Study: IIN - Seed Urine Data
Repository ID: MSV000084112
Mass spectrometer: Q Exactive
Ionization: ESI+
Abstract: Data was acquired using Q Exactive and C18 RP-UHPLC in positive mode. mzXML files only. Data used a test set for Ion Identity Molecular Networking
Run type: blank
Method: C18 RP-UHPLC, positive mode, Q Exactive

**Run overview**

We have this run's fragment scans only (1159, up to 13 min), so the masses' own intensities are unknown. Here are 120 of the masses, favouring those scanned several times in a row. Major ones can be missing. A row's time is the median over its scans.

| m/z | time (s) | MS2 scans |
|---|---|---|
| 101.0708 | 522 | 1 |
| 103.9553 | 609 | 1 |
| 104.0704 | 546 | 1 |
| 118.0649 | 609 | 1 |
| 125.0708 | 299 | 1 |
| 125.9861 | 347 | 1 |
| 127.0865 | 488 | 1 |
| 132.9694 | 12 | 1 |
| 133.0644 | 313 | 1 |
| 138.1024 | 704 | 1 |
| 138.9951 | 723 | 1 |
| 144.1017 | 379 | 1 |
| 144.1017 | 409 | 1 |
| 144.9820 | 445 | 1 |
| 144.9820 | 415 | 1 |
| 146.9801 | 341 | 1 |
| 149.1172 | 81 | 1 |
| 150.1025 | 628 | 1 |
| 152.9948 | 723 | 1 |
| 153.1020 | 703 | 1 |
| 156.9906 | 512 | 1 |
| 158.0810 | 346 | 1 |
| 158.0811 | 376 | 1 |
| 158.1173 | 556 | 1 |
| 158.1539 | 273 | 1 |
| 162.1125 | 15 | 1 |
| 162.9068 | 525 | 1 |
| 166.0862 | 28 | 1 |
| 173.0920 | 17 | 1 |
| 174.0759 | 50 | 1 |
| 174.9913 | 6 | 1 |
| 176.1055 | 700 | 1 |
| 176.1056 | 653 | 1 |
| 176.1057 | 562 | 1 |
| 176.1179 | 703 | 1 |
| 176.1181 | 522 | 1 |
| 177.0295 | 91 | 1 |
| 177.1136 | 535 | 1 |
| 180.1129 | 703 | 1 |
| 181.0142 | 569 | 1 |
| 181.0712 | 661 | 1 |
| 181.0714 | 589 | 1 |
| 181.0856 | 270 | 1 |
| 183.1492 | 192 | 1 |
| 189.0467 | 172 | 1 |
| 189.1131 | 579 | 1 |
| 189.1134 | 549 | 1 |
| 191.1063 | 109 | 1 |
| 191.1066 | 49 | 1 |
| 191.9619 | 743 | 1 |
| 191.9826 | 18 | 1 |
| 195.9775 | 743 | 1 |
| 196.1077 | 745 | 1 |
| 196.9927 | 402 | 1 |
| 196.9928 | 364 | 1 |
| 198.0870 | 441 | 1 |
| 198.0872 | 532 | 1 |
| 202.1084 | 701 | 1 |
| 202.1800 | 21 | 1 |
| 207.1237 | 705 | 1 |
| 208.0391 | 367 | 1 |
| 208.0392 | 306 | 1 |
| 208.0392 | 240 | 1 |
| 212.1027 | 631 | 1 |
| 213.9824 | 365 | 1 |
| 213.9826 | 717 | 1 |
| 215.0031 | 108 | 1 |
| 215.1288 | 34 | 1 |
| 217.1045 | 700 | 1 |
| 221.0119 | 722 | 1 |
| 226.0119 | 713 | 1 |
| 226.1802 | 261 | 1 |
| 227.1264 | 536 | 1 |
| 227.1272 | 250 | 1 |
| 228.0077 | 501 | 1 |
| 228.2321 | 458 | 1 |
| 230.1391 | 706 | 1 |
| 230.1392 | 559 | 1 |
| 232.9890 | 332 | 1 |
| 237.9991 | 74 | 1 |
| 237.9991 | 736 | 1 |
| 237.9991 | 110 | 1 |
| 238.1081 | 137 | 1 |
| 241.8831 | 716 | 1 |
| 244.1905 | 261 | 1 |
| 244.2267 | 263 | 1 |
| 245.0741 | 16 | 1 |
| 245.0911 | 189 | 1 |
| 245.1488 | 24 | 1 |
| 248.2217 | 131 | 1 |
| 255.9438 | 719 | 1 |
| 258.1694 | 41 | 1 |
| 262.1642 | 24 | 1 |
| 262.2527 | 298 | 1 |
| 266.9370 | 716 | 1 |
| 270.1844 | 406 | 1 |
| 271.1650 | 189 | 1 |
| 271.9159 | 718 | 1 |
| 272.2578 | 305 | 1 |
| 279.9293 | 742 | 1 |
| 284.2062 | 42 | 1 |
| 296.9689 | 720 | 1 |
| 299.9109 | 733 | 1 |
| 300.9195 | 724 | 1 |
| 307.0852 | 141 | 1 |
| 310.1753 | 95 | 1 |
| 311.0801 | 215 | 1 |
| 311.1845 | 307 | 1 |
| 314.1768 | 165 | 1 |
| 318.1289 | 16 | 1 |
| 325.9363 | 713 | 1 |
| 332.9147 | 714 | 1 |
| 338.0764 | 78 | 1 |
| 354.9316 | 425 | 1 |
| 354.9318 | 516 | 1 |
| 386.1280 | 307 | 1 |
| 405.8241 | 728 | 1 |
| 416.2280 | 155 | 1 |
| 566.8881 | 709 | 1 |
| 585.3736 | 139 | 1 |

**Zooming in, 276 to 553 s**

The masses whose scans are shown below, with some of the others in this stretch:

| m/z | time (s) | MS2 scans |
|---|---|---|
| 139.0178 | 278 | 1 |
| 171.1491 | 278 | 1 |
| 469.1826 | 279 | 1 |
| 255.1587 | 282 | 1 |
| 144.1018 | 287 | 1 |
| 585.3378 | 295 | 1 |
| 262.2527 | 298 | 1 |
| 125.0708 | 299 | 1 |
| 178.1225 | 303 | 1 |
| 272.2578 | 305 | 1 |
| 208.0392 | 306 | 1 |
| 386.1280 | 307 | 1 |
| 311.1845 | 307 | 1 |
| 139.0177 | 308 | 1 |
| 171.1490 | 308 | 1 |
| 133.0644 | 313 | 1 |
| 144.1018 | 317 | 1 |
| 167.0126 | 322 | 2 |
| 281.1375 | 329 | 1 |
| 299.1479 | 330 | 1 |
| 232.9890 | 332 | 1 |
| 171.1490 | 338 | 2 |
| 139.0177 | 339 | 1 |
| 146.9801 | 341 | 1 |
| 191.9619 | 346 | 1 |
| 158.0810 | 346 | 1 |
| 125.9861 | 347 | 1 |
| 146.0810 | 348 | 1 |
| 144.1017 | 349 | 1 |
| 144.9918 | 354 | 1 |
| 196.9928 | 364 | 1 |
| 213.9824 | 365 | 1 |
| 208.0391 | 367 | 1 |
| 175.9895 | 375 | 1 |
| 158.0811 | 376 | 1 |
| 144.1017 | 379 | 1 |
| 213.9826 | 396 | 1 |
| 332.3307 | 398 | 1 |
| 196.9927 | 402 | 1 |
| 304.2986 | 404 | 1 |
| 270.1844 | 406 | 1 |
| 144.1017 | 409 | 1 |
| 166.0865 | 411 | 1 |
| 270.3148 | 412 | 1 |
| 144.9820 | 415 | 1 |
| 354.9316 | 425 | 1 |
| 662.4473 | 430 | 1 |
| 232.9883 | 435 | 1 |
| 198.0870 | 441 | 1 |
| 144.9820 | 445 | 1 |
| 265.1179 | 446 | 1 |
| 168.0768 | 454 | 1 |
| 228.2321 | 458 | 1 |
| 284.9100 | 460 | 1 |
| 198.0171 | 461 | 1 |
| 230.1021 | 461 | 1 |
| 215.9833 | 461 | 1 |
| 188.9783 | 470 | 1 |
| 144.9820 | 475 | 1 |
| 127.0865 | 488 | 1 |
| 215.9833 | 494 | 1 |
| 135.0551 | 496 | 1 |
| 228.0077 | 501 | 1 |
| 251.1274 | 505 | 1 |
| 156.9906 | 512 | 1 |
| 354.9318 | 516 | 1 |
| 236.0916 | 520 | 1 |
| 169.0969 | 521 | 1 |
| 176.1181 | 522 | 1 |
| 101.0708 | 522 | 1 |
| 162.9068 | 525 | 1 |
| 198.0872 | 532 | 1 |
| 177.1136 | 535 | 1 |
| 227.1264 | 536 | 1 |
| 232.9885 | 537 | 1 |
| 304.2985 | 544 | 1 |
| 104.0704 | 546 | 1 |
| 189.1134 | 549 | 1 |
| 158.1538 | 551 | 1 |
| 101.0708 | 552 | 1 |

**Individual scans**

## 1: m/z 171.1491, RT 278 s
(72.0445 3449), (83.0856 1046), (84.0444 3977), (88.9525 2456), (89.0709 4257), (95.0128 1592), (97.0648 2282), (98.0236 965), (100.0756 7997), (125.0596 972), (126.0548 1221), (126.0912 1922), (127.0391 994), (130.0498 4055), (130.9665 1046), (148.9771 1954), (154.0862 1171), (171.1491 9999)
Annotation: Likely formula C9H18N2O ([M+H]+, ion C9H19N2O+). Confidence 0.90.
Chance of each structure for C9H18N2O [M+H]+: 3-Cyclohexyl-1,1-dimethylurea, CN(C)C(=O)NC1CCCCC1: 12%; none of these: 88%
Assigned peaks: 171.1491 precursor; 126.0912 C7H12NO+ (loss of C2H7N); 100.0756 C5H10NO+ (loss of C4H9N); 97.0648 C6H9O+ (loss of C3H10N2); 89.0709 C3H9N2O+ (loss of C6H10); 84.0444 C4H6NO+ (loss of C5H13N); 83.0856 C6H11+ (loss of C3H8N2O); 72.0445 C3H6NO+ (loss of C6H13N)

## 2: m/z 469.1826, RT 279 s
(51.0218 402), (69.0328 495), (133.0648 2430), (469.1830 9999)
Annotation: The ion is C24H30NaO8+. Confidence 0.92.
Assigned peaks: 469.1830 precursor; 133.0648 C9H9O+; 69.0328 C4H5O+

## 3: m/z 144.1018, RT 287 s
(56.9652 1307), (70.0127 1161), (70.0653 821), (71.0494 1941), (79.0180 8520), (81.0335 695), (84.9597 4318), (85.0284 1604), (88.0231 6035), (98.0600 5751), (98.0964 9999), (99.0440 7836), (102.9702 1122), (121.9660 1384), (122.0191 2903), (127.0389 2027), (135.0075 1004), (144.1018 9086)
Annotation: The ion is C7H14NO2+. Confidence 0.95.
Assigned peaks: 144.1018 precursor; 99.0440 C5H7O2+ (loss of C2H7N); 98.0964 C6H12N+ (loss of CH2O2); 98.0600 C5H8NO+ (loss of C2H6O); 85.0284 C4H5O2+ (loss of C3H9N); 81.0335 C5H5O+; 79.0180 C5H3O+; 71.0494 C4H7O+ (loss of C3H7NO); 70.0653 C4H8N+ (loss of C3H6O2)

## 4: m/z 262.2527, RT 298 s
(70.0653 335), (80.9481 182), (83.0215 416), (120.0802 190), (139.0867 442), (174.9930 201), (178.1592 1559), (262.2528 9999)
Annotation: The ion is C18H32N+. Confidence 0.99.
Chance of each structure: N,N-dihexylaniline, CCCCCCN(CCCCCC)c1ccccc1 as [M+H]+: 10%; 3-heptyl-1-hexylpyridin-1-ium, CCCCCCCc1ccc[n+](CCCCCC)c1 as [M]+: 7%; 4-heptyl-1-hexylpyridin-1-ium, CCCCCCCc1cc[n+](CCCCCC)cc1 as [M]+: 6%; none of these: 77%
Assigned peaks: 262.2528 precursor; 178.1592 C12H20N+ (loss of C6H12); 120.0802 C8H10N+; 70.0653 C4H8N+

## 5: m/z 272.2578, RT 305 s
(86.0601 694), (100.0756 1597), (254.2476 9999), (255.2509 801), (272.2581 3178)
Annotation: Likely formula C16H33NO2 ([M+H]+, ion C16H34NO2+). Confidence 0.81.
Chance of each structure for C16H33NO2 [M+H]+: CCCCCCCCCCCCN1CCOC(O)C1 (in silico): 11%; none of these: 89%
Assigned peaks: 272.2581 precursor; 254.2476 C16H32NO+ (loss of H2O); 100.0756 C5H10NO+; 86.0601 C4H8NO+

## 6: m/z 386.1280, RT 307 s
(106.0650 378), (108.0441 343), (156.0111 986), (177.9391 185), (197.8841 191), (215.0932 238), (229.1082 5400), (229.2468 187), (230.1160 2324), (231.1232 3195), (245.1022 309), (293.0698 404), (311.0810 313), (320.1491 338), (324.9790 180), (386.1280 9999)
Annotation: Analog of Sulfapyrazole (Cc1cc(NS(=O)(=O)c2ccc(N)cc2)n(-c2ccccc2)n1); mass difference +57.0215, +C2H3NO. That gives C18H19N5O3S ([M+H]+). The formula is firmer than the structure.
Assigned peaks: 386.1280 precursor; 293.0698 C12H13N4O3S+ (loss of C6H7N); 231.1232 C12H15N4O+; 230.1160 C12H14N4O+•; 229.1082 C12H13N4O+; 215.0932 C11H11N4O+; 156.0111 C6H6NO2S+; 108.0441 C6H6NO+; 106.0650 C7H8N+

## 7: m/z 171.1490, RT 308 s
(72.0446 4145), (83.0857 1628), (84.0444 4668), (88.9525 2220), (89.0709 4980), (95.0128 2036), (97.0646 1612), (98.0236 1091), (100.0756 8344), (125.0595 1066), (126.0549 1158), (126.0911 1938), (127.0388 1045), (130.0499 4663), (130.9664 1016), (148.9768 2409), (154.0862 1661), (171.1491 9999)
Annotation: Likely formula C9H18N2O ([M+H]+, ion C9H19N2O+). Confidence 0.90.
Chance of each structure for C9H18N2O [M+H]+: 3-Cyclohexyl-1,1-dimethylurea, CN(C)C(=O)NC1CCCCC1: 12%; none of these: 88%
Assigned peaks: 171.1491 precursor; 126.0911 C7H12NO+ (loss of C2H7N); 100.0756 C5H10NO+ (loss of C4H9N); 97.0646 C6H9O+ (loss of C3H10N2); 89.0709 C3H9N2O+ (loss of C6H10); 84.0444 C4H6NO+ (loss of C5H13N); 83.0857 C6H11+ (loss of C3H8N2O); 72.0446 C3H6NO+ (loss of C6H13N)

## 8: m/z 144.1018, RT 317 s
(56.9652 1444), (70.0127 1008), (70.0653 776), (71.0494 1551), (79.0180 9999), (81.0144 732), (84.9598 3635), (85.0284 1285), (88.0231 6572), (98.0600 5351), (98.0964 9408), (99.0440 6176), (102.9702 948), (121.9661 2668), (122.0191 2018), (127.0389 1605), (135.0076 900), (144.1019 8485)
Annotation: The ion is C7H14NO2+. Confidence 0.95.
Assigned peaks: 144.1019 precursor; 99.0440 C5H7O2+ (loss of C2H7N); 98.0964 C6H12N+ (loss of CH2O2); 98.0600 C5H8NO+ (loss of C2H6O); 85.0284 C4H5O2+ (loss of C3H9N); 79.0180 C5H3O+; 71.0494 C4H7O+ (loss of C3H7NO); 70.0653 C4H8N+ (loss of C3H6O2)

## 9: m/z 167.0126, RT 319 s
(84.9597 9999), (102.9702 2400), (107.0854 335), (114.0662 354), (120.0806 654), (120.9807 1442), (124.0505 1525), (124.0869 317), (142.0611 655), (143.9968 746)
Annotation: Reads as inorganic or metal-containing ion. This scan alone may not settle the call. Confidence 0.78.

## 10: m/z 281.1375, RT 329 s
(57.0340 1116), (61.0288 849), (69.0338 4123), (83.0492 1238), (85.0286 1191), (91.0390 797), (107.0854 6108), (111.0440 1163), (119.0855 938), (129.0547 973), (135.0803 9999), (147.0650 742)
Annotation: The ion is C15H21O5+. Confidence 1.00.
Chance of each structure for C15H22O6 [M+H-H2O]+: Cc1ccc(C2OC(CO)C(O)C(C(O)CO)O2)cc1C: 27%; Cc1ccc(C2OCC(O)C(C(O)C(O)CO)O2)cc1C: 9%; Cc1ccc(C2OCC(O)C(C(O)C(O)CO)O2)c(C)c1: 7%; none of these: 57%
Assigned peaks: 147.0650 C6H11O4+; 135.0803 C9H11O+; 129.0547 C6H9O3+; 119.0855 C9H11+; 111.0440 C6H7O2+; 107.0854 C8H11+; 91.0390 C3H7O3+; 85.0286 C4H5O2+; 83.0492 C5H7O+; 69.0338 C4H5O+; 61.0288 C2H5O2+; 57.0340 C3H5O+

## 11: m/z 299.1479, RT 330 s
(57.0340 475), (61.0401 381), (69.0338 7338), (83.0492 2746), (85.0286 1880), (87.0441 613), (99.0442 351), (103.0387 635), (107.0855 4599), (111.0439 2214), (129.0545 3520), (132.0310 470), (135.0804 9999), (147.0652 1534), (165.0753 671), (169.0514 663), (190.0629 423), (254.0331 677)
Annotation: Likely formula C15H22O6 ([M+H]+, ion C15H23O6+). Confidence 0.98.
Chance of each structure for C15H22O6 [M+H]+: Cc1ccc(C2OCC(O)C(C(O)C(O)CO)O2)cc1C: 14%; Cc1ccc(C2OC(CO)C(O)C(C(O)CO)O2)cc1C: 11%; Cc1ccc(C2OCC(O)C(C(O)C(O)CO)O2)c(C)c1: 5%; none of these: 70%
Assigned peaks: 165.0753 C6H13O5+; 147.0652 C6H11O4+; 135.0804 C9H11O+; 129.0545 C6H9O3+; 111.0439 C6H7O2+; 107.0855 C8H11+; 103.0387 C4H7O3+; 87.0441 C4H7O2+; 85.0286 C4H5O2+; 83.0492 C5H7O+; 69.0338 C4H5O+; 57.0340 C3H5O+

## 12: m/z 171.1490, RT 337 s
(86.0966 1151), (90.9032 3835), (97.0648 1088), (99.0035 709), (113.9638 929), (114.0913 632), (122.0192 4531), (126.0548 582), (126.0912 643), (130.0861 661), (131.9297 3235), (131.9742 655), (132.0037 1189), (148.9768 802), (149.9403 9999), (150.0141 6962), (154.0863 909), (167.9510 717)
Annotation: The ion is C9H19N2O+. This scan alone may not settle the call. Much of the strong signal is not assigned to this ion.

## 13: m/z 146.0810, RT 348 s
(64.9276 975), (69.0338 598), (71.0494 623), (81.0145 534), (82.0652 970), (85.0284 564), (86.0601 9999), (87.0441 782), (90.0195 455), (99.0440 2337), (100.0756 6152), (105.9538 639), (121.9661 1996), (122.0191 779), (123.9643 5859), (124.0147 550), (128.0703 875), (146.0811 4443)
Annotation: Likely formula C6H11NO3 ([M+H]+, ion C6H12NO3+). Confidence 0.96.
Assigned peaks: 146.0811 precursor; 128.0703 C6H10NO2+ (loss of H2O); 100.0756 C5H10NO+ (loss of CH2O2); 99.0440 C5H7O2+ (loss of CH5NO); 90.0195 C2H4NO3+ (loss of C4H8); 87.0441 C4H7O2+ (loss of C2H5NO); 86.0601 C4H8NO+ (loss of C2H4O2); 85.0284 C4H5O2+ (loss of C2H7NO); 82.0652 C5H8N+ (loss of CH2O2 + H2O); 71.0494 C4H7O+ (loss of C2H5NO2); 69.0338 C4H5O+ (loss of C2H7NO2)

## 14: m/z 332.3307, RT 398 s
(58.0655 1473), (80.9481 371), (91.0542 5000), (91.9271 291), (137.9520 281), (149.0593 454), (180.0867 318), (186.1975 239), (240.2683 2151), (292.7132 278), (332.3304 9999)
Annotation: Benzyl-dimethyl-tetradecylammonium, CCCCCCCCCCCCCC[N+](C)(C)Cc1ccccc1 or a close isomer (C23H42N, [M]+). Confidence 0.94. Class: Benzene and substituted derivatives.
Assigned peaks: 332.3304 precursor; 240.2683 C16H34N+ (loss of C7H8); 91.0542 C7H7+; 58.0655 C3H8N+

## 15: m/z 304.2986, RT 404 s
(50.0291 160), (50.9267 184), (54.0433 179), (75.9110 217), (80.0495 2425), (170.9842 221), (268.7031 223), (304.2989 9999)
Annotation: The ion is C21H38N+. Confidence 1.00. Class: Pyridines and derivatives.
Assigned peaks: 304.2989 precursor; 80.0495 C5H6N+

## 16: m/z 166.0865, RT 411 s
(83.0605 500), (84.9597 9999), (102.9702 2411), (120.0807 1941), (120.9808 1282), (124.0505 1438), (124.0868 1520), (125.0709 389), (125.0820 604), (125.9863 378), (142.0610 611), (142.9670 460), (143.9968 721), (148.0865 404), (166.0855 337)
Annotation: The ion is C9H12NO2+. Much of the strong signal is not assigned to this ion.

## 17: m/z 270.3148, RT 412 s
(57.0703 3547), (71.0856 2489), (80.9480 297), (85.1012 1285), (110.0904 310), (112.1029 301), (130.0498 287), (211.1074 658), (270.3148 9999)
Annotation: The ion is C18H40N+. Confidence 1.00. Class: Organonitrogen compounds.
Assigned peaks: 270.3148 precursor; 85.1012 C6H13+; 71.0856 C5H11+; 57.0703 C4H9+

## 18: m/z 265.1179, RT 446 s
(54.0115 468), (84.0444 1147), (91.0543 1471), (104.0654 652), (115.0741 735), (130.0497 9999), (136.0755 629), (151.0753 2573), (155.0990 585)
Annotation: Tentatively Phenylacetylglutamine, NC(=O)CCC(NC(=O)Cc1ccccc1)C(=O)O (C13H16N2O4, [M+H]+). Confidence 0.51. Class: Carboxylic acids and derivatives.
Chance of each structure for C13H16N2O4 [M+H]+: Phenylacetylglutamine, NC(=O)CCC(NC(=O)Cc1ccccc1)C(=O)O: 51%; none of these: 49%
Assigned peaks: 151.0753 C9H11O2+; 136.0755 C8H10NO+; 130.0497 C5H8NO3+; 91.0543 C7H7+; 84.0444 C4H6NO+

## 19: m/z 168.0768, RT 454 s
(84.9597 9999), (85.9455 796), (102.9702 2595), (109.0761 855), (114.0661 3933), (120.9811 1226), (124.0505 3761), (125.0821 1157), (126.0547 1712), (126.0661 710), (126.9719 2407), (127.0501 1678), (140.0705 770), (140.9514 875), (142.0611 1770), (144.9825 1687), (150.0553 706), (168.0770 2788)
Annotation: Tentative composition C7H10N3O2+.

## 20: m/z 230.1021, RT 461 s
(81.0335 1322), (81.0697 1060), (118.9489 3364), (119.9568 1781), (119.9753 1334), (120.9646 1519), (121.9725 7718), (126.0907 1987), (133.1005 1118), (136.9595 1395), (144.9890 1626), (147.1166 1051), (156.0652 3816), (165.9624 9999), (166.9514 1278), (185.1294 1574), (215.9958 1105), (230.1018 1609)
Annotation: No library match. No formula scored well. Fragments with one fitting formula: 81.0697 C6H9+.

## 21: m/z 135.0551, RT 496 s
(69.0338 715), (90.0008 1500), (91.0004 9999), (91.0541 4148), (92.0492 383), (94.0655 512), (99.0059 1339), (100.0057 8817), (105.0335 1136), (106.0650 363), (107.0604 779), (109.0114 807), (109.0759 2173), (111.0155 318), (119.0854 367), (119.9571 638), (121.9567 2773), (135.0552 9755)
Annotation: Tentative composition C7H7N2O+. Another ion of the same compound would help confirm this.

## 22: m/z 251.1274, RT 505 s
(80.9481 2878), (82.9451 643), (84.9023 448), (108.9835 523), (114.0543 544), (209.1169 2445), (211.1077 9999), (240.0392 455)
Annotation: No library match. No formula scored well. Neutral losses: C2H2O to 209.1169. Fragments with one fitting formula: 114.0543 C5H8NO2+.

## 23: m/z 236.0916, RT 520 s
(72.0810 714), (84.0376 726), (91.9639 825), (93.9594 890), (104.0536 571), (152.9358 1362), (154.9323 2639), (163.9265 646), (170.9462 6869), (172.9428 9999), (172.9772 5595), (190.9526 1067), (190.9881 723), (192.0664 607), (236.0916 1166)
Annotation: Reads as inorganic or metal-containing ion. Confidence 0.80.

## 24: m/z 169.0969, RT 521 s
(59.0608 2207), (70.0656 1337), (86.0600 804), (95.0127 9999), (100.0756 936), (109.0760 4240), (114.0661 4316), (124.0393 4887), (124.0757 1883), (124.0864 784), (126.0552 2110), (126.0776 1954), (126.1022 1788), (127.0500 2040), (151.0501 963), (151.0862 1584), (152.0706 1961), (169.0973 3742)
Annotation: Likely formula C8H12N2O2 ([M+H]+, ion C8H13N2O2+). Confidence 0.94.
Chance of each structure for C8H12N2O2 [M+H]+: N-(3-aminopropyl)furan-2-carboxamide, NCCCNC(=O)c1ccco1: 49%; none of these: 51%
Assigned peaks: 169.0973 precursor; 152.0706 C8H10NO2+ (loss of NH3); 151.0862 C8H11N2O+ (loss of H2O); 127.0500 C5H7N2O2+ (loss of C3H6); 126.0552 C6H8NO2+ (loss of C2H5N); 124.0757 C7H10NO+ (loss of CH3NO); 124.0393 C6H6NO2+ (loss of C2H7N); 109.0760 C6H9N2+ (loss of C2H4O2); 100.0756 C5H10NO+ (loss of C3H3NO); 95.0127 C5H3O2+ (loss of C3H10N2); 86.0600 C4H8NO+ (loss of C4H5NO); 70.0656 C4H8N+ (loss of C4H5NO2); 59.0608 C2H7N2+

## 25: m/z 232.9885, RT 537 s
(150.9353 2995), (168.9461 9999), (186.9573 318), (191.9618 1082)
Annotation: Reads as inorganic or metal-containing ion. Confidence 0.80.

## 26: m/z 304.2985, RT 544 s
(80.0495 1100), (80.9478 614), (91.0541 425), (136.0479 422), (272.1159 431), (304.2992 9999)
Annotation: The ion is C21H38N+. Confidence 0.95. Class: Pyridines and derivatives.
Assigned peaks: 304.2992 precursor; 91.0541 C7H7+; 80.0495 C5H6N+

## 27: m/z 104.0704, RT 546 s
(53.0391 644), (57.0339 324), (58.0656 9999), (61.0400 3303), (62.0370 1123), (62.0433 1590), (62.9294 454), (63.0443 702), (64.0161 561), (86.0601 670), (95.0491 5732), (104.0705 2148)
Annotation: Likely formula C4H9NO2 ([M+H]+, ion C4H10NO2+). Confidence 0.99. Class: Carboxylic acids and derivatives.
Chance of each structure for C4H9NO2 [M+H]+: 2-aminobutyric acid, CCC(N)C(=O)O: 43%; Dimethylglycine, CN(C)CC(=O)O: 8%; none of these: 49%
Assigned peaks: 104.0705 precursor; 86.0601 C4H8NO+ (loss of H2O); 58.0656 C3H8N+ (loss of CH2O2)

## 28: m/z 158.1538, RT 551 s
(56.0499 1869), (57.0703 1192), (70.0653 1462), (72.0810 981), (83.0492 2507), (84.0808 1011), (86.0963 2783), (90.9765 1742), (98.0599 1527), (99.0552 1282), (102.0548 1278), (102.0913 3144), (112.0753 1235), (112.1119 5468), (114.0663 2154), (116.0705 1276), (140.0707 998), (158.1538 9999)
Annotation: Likely formula C9H19NO ([M+H]+, ion C9H20NO+). Confidence 0.91.
Assigned peaks: 158.1538 precursor; 112.1119 C7H14N+ (loss of C2H6O); 102.0913 C5H12NO+ (loss of C4H8); 86.0963 C5H12N+ (loss of C4H8O); 84.0808 C5H10N+ (loss of C4H10O); 83.0492 C5H7O+; 72.0810 C4H10N+ (loss of C5H10O); 70.0653 C4H8N+ (loss of C5H12O); 57.0703 C4H9+; 56.0499 C3H6N+

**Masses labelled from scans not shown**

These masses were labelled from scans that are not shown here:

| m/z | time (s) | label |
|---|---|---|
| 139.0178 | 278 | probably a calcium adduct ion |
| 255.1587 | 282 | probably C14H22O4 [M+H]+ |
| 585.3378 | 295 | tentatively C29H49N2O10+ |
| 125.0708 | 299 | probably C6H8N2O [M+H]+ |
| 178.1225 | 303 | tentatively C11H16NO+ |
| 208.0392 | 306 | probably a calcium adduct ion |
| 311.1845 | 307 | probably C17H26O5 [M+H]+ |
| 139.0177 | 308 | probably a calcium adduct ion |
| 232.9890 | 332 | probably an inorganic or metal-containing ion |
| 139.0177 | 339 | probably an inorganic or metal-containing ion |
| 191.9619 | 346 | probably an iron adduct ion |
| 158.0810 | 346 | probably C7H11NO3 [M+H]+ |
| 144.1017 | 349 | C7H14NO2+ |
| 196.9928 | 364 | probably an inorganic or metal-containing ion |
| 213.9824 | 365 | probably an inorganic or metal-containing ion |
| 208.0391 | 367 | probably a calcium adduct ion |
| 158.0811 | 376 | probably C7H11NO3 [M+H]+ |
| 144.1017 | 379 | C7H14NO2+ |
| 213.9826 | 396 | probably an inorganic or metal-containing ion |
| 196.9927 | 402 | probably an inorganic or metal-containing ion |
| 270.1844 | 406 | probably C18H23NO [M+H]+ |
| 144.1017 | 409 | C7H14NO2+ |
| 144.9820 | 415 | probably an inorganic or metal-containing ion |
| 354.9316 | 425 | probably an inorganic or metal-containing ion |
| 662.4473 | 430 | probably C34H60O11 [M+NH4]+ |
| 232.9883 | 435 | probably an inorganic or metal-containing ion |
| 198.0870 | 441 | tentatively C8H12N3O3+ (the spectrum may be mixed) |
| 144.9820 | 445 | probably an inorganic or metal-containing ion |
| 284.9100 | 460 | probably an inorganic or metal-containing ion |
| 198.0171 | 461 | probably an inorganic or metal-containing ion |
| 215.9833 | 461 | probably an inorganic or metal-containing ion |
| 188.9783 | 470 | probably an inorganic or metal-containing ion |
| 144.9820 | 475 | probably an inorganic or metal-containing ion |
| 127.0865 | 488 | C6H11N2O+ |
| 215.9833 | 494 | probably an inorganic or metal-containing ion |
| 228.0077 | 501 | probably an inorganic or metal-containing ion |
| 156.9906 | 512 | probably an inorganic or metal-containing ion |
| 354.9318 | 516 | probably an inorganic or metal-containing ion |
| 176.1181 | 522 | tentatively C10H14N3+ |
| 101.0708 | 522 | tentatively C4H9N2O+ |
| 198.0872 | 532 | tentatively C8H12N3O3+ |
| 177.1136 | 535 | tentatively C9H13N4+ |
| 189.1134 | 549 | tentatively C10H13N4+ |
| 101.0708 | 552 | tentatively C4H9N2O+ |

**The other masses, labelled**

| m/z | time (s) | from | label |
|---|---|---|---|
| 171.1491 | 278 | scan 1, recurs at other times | probably C9H18N2O [M+H]+ (perhaps background, or a peak's tail) |
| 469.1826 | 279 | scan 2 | C24H30NaO8+ |
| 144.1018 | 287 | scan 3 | C7H14NO2+ |
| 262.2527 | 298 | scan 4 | C18H32N+ |
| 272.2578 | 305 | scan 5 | probably C16H33NO2 [M+H]+ |
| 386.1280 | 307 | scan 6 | probably C18H19N5O3S [M+H]+ |
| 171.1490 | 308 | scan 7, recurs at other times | probably C9H18N2O [M+H]+ (perhaps background, or a peak's tail) |
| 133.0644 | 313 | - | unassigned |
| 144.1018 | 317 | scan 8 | C7H14NO2+ |
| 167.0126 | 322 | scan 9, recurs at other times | probably an inorganic or metal-containing ion (perhaps background, or a peak's tail) |
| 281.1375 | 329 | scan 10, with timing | probably [M+H-H2O]+ of the molecule that gives 299.1479 (C15H22O6) |
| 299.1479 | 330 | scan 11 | probably C15H22O6 [M+H]+ |
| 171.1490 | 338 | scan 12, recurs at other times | probably C9H19N2O+ (the spectrum may be mixed) (perhaps background, or a peak's tail) |
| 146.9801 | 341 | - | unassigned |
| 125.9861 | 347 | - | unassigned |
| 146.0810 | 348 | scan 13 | probably C6H11NO3 [M+H]+ |
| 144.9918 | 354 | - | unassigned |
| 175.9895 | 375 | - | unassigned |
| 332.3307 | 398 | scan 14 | Benzyl-dimethyl-tetradecylammonium or an isomer, C23H42N [M]+, usually a lab contaminant |
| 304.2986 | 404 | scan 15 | C21H38N+ |
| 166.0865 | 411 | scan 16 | probably C9H12NO2+ (the spectrum may be mixed) |
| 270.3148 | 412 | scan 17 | C18H40N+ |
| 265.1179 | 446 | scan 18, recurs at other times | tentatively Phenylacetylglutamine, C13H16N2O4 [M+H]+ (perhaps background, or a peak's tail) |
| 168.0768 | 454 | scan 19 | tentatively C7H10N3O2+ |
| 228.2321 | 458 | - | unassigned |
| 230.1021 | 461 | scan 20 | unassigned |
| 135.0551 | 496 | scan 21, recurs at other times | tentatively C7H7N2O+ (perhaps background, or a peak's tail) |
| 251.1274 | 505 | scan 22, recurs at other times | unassigned (perhaps background, or a peak's tail) |
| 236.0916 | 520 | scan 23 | probably an inorganic or metal-containing ion |
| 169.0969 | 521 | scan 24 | probably C8H12N2O2 [M+H]+ |
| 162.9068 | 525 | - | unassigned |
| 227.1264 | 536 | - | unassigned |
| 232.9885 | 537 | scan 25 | probably an inorganic or metal-containing ion |
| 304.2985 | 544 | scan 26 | C21H38N+ |
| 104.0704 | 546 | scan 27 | probably C4H9NO2 [M+H]+ |
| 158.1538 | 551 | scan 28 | probably C9H19NO [M+H]+ |

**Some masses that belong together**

- At 330 s, 2 masses probably come from one molecule, C15H22O6: 299.1479 [M+H]+ and 281.1375 [M+H-H2O]+.